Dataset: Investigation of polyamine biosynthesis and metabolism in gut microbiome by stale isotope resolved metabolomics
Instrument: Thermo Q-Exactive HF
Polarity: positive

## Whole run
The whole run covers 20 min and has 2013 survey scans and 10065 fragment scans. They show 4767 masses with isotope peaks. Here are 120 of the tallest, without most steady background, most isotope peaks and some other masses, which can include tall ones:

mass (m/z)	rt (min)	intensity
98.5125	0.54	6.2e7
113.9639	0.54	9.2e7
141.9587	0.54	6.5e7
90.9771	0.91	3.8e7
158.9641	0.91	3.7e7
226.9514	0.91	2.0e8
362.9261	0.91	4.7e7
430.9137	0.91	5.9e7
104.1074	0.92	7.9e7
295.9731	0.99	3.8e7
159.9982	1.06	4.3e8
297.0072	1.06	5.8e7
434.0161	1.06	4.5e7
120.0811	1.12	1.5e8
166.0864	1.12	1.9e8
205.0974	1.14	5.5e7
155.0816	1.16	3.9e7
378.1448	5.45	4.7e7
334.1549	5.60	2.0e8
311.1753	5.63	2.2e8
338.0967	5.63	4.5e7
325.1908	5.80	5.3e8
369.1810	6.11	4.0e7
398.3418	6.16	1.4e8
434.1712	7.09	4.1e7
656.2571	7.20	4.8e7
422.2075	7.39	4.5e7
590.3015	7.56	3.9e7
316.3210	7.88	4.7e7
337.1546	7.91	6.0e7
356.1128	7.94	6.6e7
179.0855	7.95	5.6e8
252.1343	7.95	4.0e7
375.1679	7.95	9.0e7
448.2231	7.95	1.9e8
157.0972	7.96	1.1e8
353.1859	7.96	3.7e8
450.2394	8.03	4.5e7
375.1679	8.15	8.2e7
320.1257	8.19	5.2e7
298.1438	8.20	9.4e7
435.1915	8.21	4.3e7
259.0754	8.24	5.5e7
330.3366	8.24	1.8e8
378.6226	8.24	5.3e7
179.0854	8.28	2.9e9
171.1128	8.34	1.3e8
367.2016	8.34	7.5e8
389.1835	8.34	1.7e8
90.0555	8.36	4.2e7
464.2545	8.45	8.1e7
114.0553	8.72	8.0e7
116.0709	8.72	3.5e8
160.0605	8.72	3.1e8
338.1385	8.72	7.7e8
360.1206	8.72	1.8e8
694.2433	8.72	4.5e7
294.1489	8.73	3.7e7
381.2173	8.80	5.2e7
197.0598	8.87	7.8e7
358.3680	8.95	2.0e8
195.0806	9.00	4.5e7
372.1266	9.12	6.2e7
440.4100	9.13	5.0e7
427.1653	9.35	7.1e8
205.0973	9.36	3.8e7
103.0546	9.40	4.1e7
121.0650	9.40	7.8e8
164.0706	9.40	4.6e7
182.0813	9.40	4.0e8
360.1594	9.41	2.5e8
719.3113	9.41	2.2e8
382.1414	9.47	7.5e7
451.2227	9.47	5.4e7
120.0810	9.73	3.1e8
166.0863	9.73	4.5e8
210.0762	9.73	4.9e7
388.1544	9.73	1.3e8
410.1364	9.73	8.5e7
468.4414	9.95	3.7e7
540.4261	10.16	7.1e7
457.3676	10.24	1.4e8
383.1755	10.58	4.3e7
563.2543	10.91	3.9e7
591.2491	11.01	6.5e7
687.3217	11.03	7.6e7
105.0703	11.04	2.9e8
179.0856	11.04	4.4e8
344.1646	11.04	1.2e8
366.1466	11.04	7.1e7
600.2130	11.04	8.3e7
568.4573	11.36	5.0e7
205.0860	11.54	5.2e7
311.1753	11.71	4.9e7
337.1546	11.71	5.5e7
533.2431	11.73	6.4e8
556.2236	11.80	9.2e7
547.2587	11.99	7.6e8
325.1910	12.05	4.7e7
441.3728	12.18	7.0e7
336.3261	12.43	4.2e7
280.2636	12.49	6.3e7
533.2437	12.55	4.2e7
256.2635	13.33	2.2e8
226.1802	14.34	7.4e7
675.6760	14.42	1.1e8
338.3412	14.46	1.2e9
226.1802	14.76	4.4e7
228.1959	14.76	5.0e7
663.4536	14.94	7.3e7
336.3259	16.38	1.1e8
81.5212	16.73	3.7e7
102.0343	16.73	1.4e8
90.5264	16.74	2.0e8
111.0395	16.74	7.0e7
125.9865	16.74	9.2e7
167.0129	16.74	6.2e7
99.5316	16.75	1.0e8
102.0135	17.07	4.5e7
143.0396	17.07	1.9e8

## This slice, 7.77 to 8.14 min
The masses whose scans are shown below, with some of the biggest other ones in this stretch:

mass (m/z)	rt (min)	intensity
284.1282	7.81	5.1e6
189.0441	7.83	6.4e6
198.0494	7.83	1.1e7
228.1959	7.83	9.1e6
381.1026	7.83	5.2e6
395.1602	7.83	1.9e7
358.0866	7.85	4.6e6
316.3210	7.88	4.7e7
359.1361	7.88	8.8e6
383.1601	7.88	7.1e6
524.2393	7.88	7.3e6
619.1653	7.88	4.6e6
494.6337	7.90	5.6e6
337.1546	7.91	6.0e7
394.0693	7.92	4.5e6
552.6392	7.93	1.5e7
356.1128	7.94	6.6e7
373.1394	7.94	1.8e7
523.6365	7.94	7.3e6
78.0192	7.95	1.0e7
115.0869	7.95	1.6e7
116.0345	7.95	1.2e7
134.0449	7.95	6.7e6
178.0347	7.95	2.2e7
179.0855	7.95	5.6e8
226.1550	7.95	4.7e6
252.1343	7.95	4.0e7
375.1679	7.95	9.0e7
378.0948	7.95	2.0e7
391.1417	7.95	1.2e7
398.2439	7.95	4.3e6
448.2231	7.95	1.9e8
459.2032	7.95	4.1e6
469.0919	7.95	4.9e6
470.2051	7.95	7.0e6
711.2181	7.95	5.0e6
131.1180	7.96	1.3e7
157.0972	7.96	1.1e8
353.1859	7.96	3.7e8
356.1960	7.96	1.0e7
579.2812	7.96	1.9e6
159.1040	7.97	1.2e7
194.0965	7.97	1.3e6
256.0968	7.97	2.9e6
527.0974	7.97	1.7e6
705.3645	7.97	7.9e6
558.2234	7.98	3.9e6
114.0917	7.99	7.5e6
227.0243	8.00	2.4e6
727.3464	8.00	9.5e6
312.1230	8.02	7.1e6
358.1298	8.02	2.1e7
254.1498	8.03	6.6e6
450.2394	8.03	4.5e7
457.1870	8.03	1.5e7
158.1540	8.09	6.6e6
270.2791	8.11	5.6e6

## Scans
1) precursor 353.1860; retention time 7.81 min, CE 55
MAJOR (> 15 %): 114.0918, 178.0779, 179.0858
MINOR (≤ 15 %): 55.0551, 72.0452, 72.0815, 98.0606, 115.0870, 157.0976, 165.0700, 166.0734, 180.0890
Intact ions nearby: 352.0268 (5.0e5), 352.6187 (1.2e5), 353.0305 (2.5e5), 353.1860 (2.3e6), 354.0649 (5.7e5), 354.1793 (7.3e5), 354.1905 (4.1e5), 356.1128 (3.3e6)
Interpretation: Ion C21H25N2O3+, likely [M+H]+ of C21H24N2O3; structure open. Estimated probability 0.97.
Peak formulas, by exact mass:
- 179.0858 C14H11+ (C7H14N2O3 lost)
- 178.0779 C14H10+•
- 165.0700 C13H9+ (C8H16N2O3 lost)
- 115.0870 C5H11N2O+
- 114.0918 C6H12NO+
- 98.0606 C5H8NO+
- 72.0815 C4H10N+
Candidates for C21H24N2O3 [M+H]+, with the chance of each:
- 0.22 CC(=O)NCCCCNC(=O)OCC1c2ccccc2-c2ccccc21 (in silico)
- 0.78 not listed

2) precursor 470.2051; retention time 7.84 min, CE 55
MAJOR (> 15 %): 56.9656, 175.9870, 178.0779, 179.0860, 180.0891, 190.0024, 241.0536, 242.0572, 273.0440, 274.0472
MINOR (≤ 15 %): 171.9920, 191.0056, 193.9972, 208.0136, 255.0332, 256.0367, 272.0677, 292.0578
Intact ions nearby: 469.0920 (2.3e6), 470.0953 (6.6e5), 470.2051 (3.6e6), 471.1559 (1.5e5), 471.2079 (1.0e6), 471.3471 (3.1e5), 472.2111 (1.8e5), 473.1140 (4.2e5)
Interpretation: Ion C26H29N3NaO4+, likely [M+Na]+ of C26H29N3O4; structure open. Estimated probability 0.81. Class: Fluorenes. Another ion of the same compound would help confirm this.
Peak formulas, by exact mass:
- 272.0677 C13H10N3O4+ (C13H19Na lost)
- 242.0572 C12H8N3O3+
- 179.0860 C14H11+
- 178.0779 C14H10+•

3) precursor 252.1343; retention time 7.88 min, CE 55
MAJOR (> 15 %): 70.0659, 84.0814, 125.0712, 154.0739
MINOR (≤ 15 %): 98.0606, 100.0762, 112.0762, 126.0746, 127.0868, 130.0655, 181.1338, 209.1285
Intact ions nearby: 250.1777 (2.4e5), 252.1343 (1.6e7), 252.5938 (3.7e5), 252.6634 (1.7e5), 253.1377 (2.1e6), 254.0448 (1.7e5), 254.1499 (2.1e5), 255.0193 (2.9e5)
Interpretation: Best ion formula, uncertain: C12H18N3O3+. Estimated probability 0.51.
Peak formulas, by exact mass:
- 209.1285 C11H17N2O2+ (HNCO lost)
- 181.1338 C10H17N2O+ (C2HNO2 lost)
- 154.0739 C7H10N2O2+•
- 127.0868 C6H11N2O+ (C6H7NO2 lost)
- 125.0712 C6H9N2O+ (C6H9NO2 lost)
- 100.0762 C5H10NO+ (C7H8N2O2 lost)
- 98.0606 C5H8NO+ (C7H10N2O2 lost)
- 84.0814 C5H10N+ (C7H8N2O3 lost)
- 70.0659 C4H8N+ (C8H10N2O3 lost)

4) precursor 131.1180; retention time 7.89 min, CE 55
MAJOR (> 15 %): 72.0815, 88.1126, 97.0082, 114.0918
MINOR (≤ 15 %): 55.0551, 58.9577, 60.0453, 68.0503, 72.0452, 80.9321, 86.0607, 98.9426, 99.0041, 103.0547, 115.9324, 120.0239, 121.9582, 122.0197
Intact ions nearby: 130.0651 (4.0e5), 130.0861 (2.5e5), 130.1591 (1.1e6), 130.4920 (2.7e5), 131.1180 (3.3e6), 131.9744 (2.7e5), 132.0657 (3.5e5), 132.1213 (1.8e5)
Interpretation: C6H14N2O, seen as [M+H]+; assigned to N-acetylputrescine, CC(=O)NCCCCN. Estimated probability 0.95.
Peak formulas, by exact mass:
- 114.0918 C6H12NO+ (NH3 lost)
- 88.1126 C5H14N+ (HNCO lost)
- 86.0607 C4H8NO+ (C2H7N lost)
- 72.0815 C4H10N+ (*CCCCN)
- 72.0452 C3H6NO+ (C3H9N lost)
- 68.0503 C4H6N+
- 60.0453 C2H6NO+ (C4H9N lost)
Candidates for C6H14N2O [M+H]+, with the chance of each:
- 0.95 N-acetylputrescine, CC(=O)NCCCCN
- 0.05 not listed

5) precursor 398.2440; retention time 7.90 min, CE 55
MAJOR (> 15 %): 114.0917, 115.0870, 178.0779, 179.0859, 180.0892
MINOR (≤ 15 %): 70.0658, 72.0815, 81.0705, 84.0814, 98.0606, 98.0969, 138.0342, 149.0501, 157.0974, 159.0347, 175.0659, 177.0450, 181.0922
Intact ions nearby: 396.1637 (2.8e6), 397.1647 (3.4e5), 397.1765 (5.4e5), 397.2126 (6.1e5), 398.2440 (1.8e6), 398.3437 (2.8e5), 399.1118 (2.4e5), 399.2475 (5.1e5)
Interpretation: Ranked ion formulas (unconfirmed): C23H32N3O3+, score 0.83. The first would be C23H31N3O3 as [M+H]+. Assuming C23H32N3O3+: assigned ions: 179.0859 C14H11+, 115.0870 C5H11N2O+, 114.0917 C6H12NO+, 98.0969 C6H12N+, 98.0606 C5H8NO+, 84.0814 C5H10N+, 72.0815 C4H10N+, 70.0658 C4H8N+.

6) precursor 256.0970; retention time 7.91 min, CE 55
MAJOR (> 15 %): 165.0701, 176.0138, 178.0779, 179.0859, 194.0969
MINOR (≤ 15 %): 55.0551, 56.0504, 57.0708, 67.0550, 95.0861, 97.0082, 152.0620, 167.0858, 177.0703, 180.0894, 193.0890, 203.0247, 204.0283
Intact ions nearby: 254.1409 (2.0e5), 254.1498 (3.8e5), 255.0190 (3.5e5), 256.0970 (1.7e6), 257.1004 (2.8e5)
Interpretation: Ion C15H14NO3+, likely [M+H]+ of C15H13NO3; structure open. Estimated probability 0.93. Class: Fluorenes.
Peak formulas, by exact mass:
- 194.0969 C14H12N+ (CH2O3 lost)
- 193.0890 C14H11N+•
- 179.0859 C14H11+ (CH3NO3 lost)
- 178.0779 C14H10+•
- 177.0703 C14H9+ (CH5NO3 lost)
- 167.0858 C13H11+ (C2H3NO3 lost)
- 165.0701 C13H9+ (C2H5NO3 lost)
- 67.0550 C5H7+ (C10H7NO3 lost)
- 56.0504 C3H6N+
- 55.0551 C4H7+

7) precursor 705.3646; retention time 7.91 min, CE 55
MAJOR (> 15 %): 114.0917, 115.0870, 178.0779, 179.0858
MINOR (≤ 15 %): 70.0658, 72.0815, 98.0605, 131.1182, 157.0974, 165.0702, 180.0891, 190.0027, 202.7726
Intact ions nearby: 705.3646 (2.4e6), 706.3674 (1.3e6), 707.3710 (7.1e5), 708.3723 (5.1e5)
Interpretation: Comes out with scan 1, and together they fit one molecule, C21H24N2O3, as [M+H]+ there and [2M+H]+ here. That would make the ion C42H49N4O6+.
Peak formulas, by exact mass:
- 179.0858 C14H11+
- 178.0779 C14H10+•
- 157.0974 C7H13N2O2+
- 115.0870 C5H11N2O+
- 114.0917 C6H12NO+
- 98.0605 C5H8NO+
- 72.0815 C4H10N+

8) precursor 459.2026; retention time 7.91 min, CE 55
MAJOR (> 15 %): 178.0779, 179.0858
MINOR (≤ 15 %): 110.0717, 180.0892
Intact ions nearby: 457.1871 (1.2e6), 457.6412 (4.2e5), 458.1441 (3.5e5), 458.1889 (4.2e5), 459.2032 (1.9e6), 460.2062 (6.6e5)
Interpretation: By mass alone: 110.0717 C5H8N3+. Ranked ion formulas (unconfirmed): C18H31N6O6S+, score 0.12.

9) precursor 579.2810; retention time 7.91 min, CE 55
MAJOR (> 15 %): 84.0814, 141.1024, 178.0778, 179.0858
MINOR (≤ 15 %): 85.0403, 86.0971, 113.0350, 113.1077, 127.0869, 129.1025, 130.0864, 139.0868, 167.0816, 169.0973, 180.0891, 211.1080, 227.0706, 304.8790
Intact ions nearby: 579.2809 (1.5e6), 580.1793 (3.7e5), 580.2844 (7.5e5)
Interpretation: By mass alone: 169.0973 C8H13N2O2+, 141.1024 C7H13N2O+, 139.0868 C7H11N2O+, 129.1025 C6H13N2O+, 113.1077 C6H13N2+, 113.0350 C4H5N2O2+, 85.0403 C3H5N2O+, 84.0814 C5H10N+.

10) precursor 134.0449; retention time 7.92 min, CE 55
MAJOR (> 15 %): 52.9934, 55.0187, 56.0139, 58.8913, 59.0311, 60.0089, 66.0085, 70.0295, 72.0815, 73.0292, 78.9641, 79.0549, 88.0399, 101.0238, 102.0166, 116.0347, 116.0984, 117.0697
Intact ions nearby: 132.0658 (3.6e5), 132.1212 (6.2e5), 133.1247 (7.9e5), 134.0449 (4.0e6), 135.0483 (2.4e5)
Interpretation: Ion C4H8NO4+, likely [M+H]+ of C4H7NO4; structure open.

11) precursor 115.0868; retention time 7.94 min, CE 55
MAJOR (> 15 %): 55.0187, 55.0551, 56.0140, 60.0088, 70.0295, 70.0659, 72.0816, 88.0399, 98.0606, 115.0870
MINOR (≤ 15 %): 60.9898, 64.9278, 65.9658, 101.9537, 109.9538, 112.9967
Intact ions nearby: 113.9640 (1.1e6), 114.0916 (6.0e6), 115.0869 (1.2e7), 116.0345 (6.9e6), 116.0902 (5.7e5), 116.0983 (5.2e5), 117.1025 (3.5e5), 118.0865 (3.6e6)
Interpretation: Comes out with scan 1, whose fragments include this mass, so it may be a piece broken off in the ion source. Going by this scan only: Ion C5H11N2O+, likely [M+H]+ of C5H10N2O; structure open. Estimated probability 0.86.
Peak formulas, by exact mass:
- 115.0870 C5H11N2O+ (precursor)
- 98.0606 C5H8NO+ (NH3 lost)
- 72.0816 C4H10N+ (HNCO lost)
- 70.0659 C4H8N+ (CH3NO lost)
- 70.0295 C3H4NO+ (C2H7N lost)
- 56.0140 C2H2NO+ (C3H9N lost)
- 55.0551 C4H7+ (CH4N2O lost)
- 55.0187 C3H3O+ (C2H8N2 lost)
Candidates for C5H10N2O [M+H]+, with the chance of each:
- 0.30 1,3-diazepan-2-one, O=C1NCCCCN1
- 0.15 pyrrolidine-1-carboxamide, NC(=O)N1CCCC1
- 0.55 not listed

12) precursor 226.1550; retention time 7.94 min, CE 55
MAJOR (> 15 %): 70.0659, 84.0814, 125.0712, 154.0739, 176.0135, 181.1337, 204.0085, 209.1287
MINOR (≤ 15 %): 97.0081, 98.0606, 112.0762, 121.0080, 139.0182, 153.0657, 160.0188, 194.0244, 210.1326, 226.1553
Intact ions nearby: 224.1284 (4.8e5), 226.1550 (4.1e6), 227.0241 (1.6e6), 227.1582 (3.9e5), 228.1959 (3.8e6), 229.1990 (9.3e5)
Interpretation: Ion C11H20N3O2+, likely [M+H]+ of C11H19N3O2; structure open. Estimated probability 0.80.
Peak formulas, by exact mass:
- 226.1553 C11H20N3O2+ (precursor)
- 209.1287 C11H17N2O2+ (NH3 lost)
- 181.1337 C10H17N2O+ (CH3NO lost)
- 154.0739 C7H10N2O2+•
- 153.0657 C7H9N2O2+ (C4H11N lost)
- 125.0712 C6H9N2O+ (C5H11NO lost)
- 112.0762 C6H10NO+ (C5H10N2O lost)
- 84.0814 C5H10N+ (C6H10N2O2 lost)
- 70.0659 C4H8N+ (C7H12N2O2 lost)

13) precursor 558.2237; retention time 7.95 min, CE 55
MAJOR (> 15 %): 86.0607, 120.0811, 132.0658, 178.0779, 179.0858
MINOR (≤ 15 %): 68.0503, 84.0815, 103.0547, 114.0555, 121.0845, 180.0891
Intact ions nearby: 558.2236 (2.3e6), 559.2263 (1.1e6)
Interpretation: Ranked ion formulas (unconfirmed): C31H32N3O7+, score 0.58. The first would be C31H31N3O7 as [M+H]+. Assuming C31H32N3O7+: peaks explained: 179.0858 C14H11+, 132.0658 C5H10NO3+, 120.0811 C8H10N+, 86.0607 C4H8NO+, 68.0503 C4H6N+.

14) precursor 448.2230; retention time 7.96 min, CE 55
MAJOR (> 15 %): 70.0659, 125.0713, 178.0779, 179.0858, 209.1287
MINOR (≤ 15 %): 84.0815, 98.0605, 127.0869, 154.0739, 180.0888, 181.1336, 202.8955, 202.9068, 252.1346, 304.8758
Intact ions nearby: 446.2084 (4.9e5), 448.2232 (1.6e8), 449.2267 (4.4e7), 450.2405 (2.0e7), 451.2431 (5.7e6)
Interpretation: Appears at about the same time as scan 2, and the two masses fit one molecule, C26H29N3O4, as [M+Na]+ there and [M+H]+ here. The ion is then C26H30N3O4+.
Peak formulas, by exact mass:
- 209.1287 C11H17N2O2+
- 181.1336 C10H17N2O+
- 179.0858 C14H11+
- 178.0779 C14H10+•
- 125.0713 C6H9N2O+
- 84.0815 C5H10N+
- 70.0659 C4H8N+
Candidates for C26H29N3O4 [M+H]+, with the chance of each:
- 0.16 O=C(NCCCCC1NC(=O)C2CCCN2C1=O)OCC1c2ccccc2-c2ccccc21 (in silico)
- 0.84 not listed

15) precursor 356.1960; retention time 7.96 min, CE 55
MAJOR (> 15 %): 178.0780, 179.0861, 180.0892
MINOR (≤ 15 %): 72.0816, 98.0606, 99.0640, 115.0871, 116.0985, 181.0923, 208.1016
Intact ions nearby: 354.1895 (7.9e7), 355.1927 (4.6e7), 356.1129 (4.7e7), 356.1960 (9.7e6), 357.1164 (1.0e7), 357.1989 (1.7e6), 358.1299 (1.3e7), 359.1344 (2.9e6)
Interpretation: By mass alone: 115.0871 C5H11N2O+, 98.0606 C5H8NO+, 72.0816 C4H10N+. The spectrum may be mixed.

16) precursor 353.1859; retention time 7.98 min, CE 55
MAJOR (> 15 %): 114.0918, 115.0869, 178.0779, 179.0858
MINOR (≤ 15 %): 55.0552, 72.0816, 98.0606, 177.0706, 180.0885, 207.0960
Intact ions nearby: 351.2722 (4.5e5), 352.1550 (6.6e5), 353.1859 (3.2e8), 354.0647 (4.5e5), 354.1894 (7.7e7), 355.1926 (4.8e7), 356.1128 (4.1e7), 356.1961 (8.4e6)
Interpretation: Ion C21H25N2O3+, likely [M+H]+ of C21H24N2O3; structure open. Estimated probability 0.97.
Peak formulas, by exact mass:
- 179.0858 C14H11+ (C7H14N2O3 lost)
- 178.0779 C14H10+•
- 115.0869 C5H11N2O+
- 114.0918 C6H12NO+
- 98.0606 C5H8NO+
- 72.0816 C4H10N+
Candidates for C21H24N2O3 [M+H]+, with the chance of each:
- 0.22 CC(=O)NCCCCNC(=O)OCC1c2ccccc2-c2ccccc21 (in silico)
- 0.78 not listed

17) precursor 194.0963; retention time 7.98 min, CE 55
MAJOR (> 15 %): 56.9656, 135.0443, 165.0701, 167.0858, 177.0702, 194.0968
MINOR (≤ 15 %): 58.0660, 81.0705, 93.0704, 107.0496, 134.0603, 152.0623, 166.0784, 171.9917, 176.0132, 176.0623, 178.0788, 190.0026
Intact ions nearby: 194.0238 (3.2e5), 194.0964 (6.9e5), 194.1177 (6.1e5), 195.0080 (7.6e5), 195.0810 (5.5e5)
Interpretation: Appears at about the same time as scan 6, whose fragments include this mass, so it may be a piece broken off in the ion source. Going by this scan only: The ion is C14H12N+. Estimated probability 1.00.
Peak formulas, by exact mass:
- 194.0968 C14H12N+ (precursor)
- 178.0788 C14H10+•
- 177.0702 C14H9+ (NH3 lost)
- 176.0623 C14H8+•
- 167.0858 C13H11+ (HCN lost)
- 166.0784 C13H10+•
- 165.0701 C13H9+ (CH3N lost)
- 152.0623 C12H8+•

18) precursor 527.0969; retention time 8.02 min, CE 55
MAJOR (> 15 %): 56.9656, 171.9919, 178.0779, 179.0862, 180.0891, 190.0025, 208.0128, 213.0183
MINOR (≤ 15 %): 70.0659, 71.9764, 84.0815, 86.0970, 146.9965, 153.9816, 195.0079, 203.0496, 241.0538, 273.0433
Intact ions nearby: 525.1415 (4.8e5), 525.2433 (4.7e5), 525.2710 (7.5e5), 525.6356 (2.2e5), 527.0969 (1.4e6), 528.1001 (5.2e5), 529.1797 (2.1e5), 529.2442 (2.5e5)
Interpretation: By mass alone: 84.0815 C5H10N+, 70.0659 C4H8N+.

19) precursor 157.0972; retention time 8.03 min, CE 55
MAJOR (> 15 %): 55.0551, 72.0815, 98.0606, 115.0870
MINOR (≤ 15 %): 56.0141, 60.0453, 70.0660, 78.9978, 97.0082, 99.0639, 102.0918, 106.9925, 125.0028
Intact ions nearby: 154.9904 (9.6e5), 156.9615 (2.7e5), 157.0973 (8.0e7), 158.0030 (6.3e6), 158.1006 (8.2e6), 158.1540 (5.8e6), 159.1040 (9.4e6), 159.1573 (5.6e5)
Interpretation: The ion is C7H13N2O2+. Estimated probability 1.00.
Peak formulas, by exact mass:
- 115.0870 C5H11N2O+ (C2H2O lost)
- 98.0606 C5H8NO+ (C2H5NO lost)
- 72.0815 C4H10N+ (C3H3NO2 lost)
- 60.0453 C2H6NO+ (C5H7NO lost)
- 55.0551 C4H7+ (C3H6N2O2 lost)

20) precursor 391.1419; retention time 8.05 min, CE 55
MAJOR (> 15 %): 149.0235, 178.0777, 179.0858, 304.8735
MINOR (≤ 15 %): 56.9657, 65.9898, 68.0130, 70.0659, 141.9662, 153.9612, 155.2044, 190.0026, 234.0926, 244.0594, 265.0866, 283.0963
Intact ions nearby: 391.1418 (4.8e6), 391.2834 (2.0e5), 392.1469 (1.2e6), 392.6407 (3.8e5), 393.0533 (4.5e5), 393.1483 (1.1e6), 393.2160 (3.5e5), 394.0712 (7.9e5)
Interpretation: This mass peaks at the same time as that of scan 1, and the two masses fit one molecule, C21H24N2O3, as [M+H]+ there and [M+K]+ here. The ion is then C21H24KN2O3+.
Peak formulas, by exact mass:
- 265.0866 C17H13O3+ (C4H11KN2 lost)
- 234.0926 C16H12NO+ (C5H12KNO2 lost)
- 179.0858 C14H11+
- 178.0777 C14H10+•
- 149.0235 C8H5O3+
- 70.0659 C4H8N+
- 68.0130 C3H2NO+

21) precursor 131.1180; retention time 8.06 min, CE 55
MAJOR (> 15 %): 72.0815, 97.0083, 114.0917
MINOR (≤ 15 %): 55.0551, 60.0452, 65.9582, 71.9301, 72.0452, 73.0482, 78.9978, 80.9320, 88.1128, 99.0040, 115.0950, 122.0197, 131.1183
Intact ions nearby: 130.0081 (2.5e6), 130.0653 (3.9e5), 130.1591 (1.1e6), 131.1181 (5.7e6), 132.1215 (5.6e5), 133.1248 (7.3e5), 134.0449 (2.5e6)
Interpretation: Ion C6H15N2O+, likely [M+H]+ of C6H14N2O; structure open. Estimated probability 1.00. Class: Carboximidic acids and derivatives.
Peak formulas, by exact mass:
- 131.1183 C6H15N2O+ (precursor)
- 114.0917 C6H12NO+ (NH3 lost)
- 88.1128 C5H14N+ (HNCO lost)
- 72.0815 C4H10N+ (C2H5NO lost)
- 72.0452 C3H6NO+ (C3H9N lost)
- 60.0452 C2H6NO+ (C4H9N lost)
Candidates for C6H14N2O [M+H]+, with the chance of each:
- 0.22 N-acetylputrescine, CC(=O)NCCCCN
- 0.78 not listed

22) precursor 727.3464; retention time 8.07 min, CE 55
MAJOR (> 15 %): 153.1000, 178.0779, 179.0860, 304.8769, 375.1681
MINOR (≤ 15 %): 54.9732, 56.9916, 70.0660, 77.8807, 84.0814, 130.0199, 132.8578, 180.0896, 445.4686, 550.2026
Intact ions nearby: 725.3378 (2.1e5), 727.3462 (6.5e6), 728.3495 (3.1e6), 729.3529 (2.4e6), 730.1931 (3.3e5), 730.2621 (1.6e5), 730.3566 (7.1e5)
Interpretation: This mass peaks at the same time as that of scan 1, and the two masses fit one molecule, C21H24N2O3, as [M+H]+ there and [2M+Na]+ here. That would make the ion C42H48N4NaO6+.
Peak formulas, by exact mass:
- 550.2026 C35H29NNaO4+ (C7H19N3O2 lost)
- 375.1681 C18H23N4O5+
- 179.0860 C14H11+
- 178.0779 C14H10+•
- 153.1000 C6H14N2NaO+
- 84.0814 C5H10N+
- 70.0660 C4H8N+

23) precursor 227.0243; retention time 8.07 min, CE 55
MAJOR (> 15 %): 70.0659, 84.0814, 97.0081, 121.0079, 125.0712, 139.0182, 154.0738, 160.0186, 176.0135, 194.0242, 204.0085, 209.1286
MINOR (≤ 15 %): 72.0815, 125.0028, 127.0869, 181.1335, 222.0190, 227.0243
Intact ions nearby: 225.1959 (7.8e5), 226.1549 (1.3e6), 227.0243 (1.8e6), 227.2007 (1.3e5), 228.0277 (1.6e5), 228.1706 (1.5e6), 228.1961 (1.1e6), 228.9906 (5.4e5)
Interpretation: Not annotated.

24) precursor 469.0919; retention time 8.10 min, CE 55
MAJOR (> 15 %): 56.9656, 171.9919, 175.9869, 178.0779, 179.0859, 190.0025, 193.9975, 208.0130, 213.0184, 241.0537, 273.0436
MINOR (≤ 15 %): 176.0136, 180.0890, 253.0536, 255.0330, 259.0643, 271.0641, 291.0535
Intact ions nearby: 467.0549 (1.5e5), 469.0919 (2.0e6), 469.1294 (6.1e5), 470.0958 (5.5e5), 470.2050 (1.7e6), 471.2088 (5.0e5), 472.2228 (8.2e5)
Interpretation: Reads as calcium adduct ion (CaC15H27NO11S+). Estimated probability 0.57.

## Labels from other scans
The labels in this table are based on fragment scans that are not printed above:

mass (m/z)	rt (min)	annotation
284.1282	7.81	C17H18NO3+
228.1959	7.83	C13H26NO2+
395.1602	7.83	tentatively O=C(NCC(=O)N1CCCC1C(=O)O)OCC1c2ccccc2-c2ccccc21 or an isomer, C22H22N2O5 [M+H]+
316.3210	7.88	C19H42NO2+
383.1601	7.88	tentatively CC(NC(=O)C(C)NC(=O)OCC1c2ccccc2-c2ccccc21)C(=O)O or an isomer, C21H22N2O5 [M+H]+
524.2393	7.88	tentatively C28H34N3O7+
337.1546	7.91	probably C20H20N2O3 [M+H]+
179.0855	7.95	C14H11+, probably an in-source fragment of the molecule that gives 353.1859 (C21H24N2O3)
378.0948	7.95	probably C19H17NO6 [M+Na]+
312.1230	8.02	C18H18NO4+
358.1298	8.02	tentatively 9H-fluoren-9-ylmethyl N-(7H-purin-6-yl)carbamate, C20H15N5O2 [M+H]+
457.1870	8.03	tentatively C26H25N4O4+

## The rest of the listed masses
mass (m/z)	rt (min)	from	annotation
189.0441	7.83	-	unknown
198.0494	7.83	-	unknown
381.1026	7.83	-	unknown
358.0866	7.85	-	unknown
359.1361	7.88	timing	probably [M+Na]+ of the molecule that gives 337.1546 (C20H20N2O3)
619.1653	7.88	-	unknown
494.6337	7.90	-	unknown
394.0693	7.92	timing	probably [M+K]+ of the molecule that gives 378.0948 (C19H17NO6)
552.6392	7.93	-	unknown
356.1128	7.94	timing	probably [M+H]+ of the molecule that gives 378.0948 (C19H17NO6)
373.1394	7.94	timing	probably [M+NH4]+ of the molecule that gives 378.0948 (C19H17NO6)
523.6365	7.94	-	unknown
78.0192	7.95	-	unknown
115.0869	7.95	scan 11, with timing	C5H11N2O+, probably an in-source fragment of the molecule that gives 353.1859 (C21H24N2O3)
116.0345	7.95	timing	probably [M+H-H2O]+ of the molecule that gives 134.0449 (C4H7NO4)
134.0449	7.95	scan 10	probably C4H7NO4 [M+H]+
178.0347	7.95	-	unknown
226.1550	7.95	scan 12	probably C11H19N3O2 [M+H]+
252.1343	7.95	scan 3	tentatively C12H18N3O3+
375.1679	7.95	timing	probably [M+Na]+ of the molecule that gives 353.1859 (C21H24N2O3)
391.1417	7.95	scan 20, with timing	probably [M+K]+ of the molecule that gives 353.1859 (C21H24N2O3)
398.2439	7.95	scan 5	unknown
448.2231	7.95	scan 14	probably C26H29N3O4 [M+H]+
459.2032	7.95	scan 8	unknown
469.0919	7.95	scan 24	probably a calcium adduct ion
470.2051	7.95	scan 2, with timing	probably [M+Na]+ of the molecule that gives 448.2231 (C26H29N3O4)
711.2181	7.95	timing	probably [2M+H]+ of the molecule that gives 378.0948 (C19H17NO6)
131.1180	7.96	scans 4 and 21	N-acetylputrescine, C6H14N2O [M+H]+
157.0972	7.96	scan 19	C7H13N2O2+
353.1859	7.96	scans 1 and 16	probably C21H24N2O3 [M+H]+
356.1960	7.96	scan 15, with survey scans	probably an isotope peak of 355.1926
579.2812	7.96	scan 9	unknown
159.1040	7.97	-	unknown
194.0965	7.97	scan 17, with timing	C14H12N+, probably an in-source fragment of the molecule that gives 256.0968 (C15H13NO3)
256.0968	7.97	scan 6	probably C15H13NO3 [M+H]+
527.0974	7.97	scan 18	unknown
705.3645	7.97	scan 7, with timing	probably [2M+H]+ of the molecule that gives 353.1859 (C21H24N2O3)
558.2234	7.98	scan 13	unknown
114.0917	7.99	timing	probably [M+H-NH3]+ of the molecule that gives 131.1180 (N-acetylputrescine)
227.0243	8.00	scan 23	unknown
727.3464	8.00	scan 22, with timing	probably [2M+Na]+ of the molecule that gives 353.1859 (C21H24N2O3)
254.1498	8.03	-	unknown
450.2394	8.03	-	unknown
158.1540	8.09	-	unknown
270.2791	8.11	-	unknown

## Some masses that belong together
- At 7.91 min, 2 masses probably come from one molecule, C20H20N2O3: 337.1546 [M+H]+ and 359.1361 [M+Na]+.
- At 7.95 min, 2 masses probably come from one molecule, C26H29N3O4: 448.2231 [M+H]+ and 470.2051 [M+Na]+.
- At 7.95 min, 2 masses probably come from one molecule, C4H7NO4: 134.0449 [M+H]+ and 116.0345 [M+H-H2O]+.
- At 7.95 min, 5 masses probably come from one molecule, C19H17NO6: 378.0948 [M+Na]+, 356.1128 [M+H]+, 373.1394 [M+NH4]+, 394.0693 [M+K]+ and 711.2181 [2M+H]+.
- At 7.96 min, 2 masses probably come from one molecule, N-acetylputrescine (C6H14N2O): 131.1180 [M+H]+ and 114.0917 [M+H-NH3]+.
- At 7.96 min, 7 masses probably come from one molecule, C21H24N2O3: 353.1859 [M+H]+, 375.1679 [M+Na]+, 391.1417 [M+K]+, 705.3645 [2M+H]+, 727.3464 [2M+Na]+, 115.0869 fragment and 179.0855 fragment.
- At 7.97 min, 2 masses probably come from one molecule, C15H13NO3: 256.0968 [M+H]+ and 194.0965 fragment.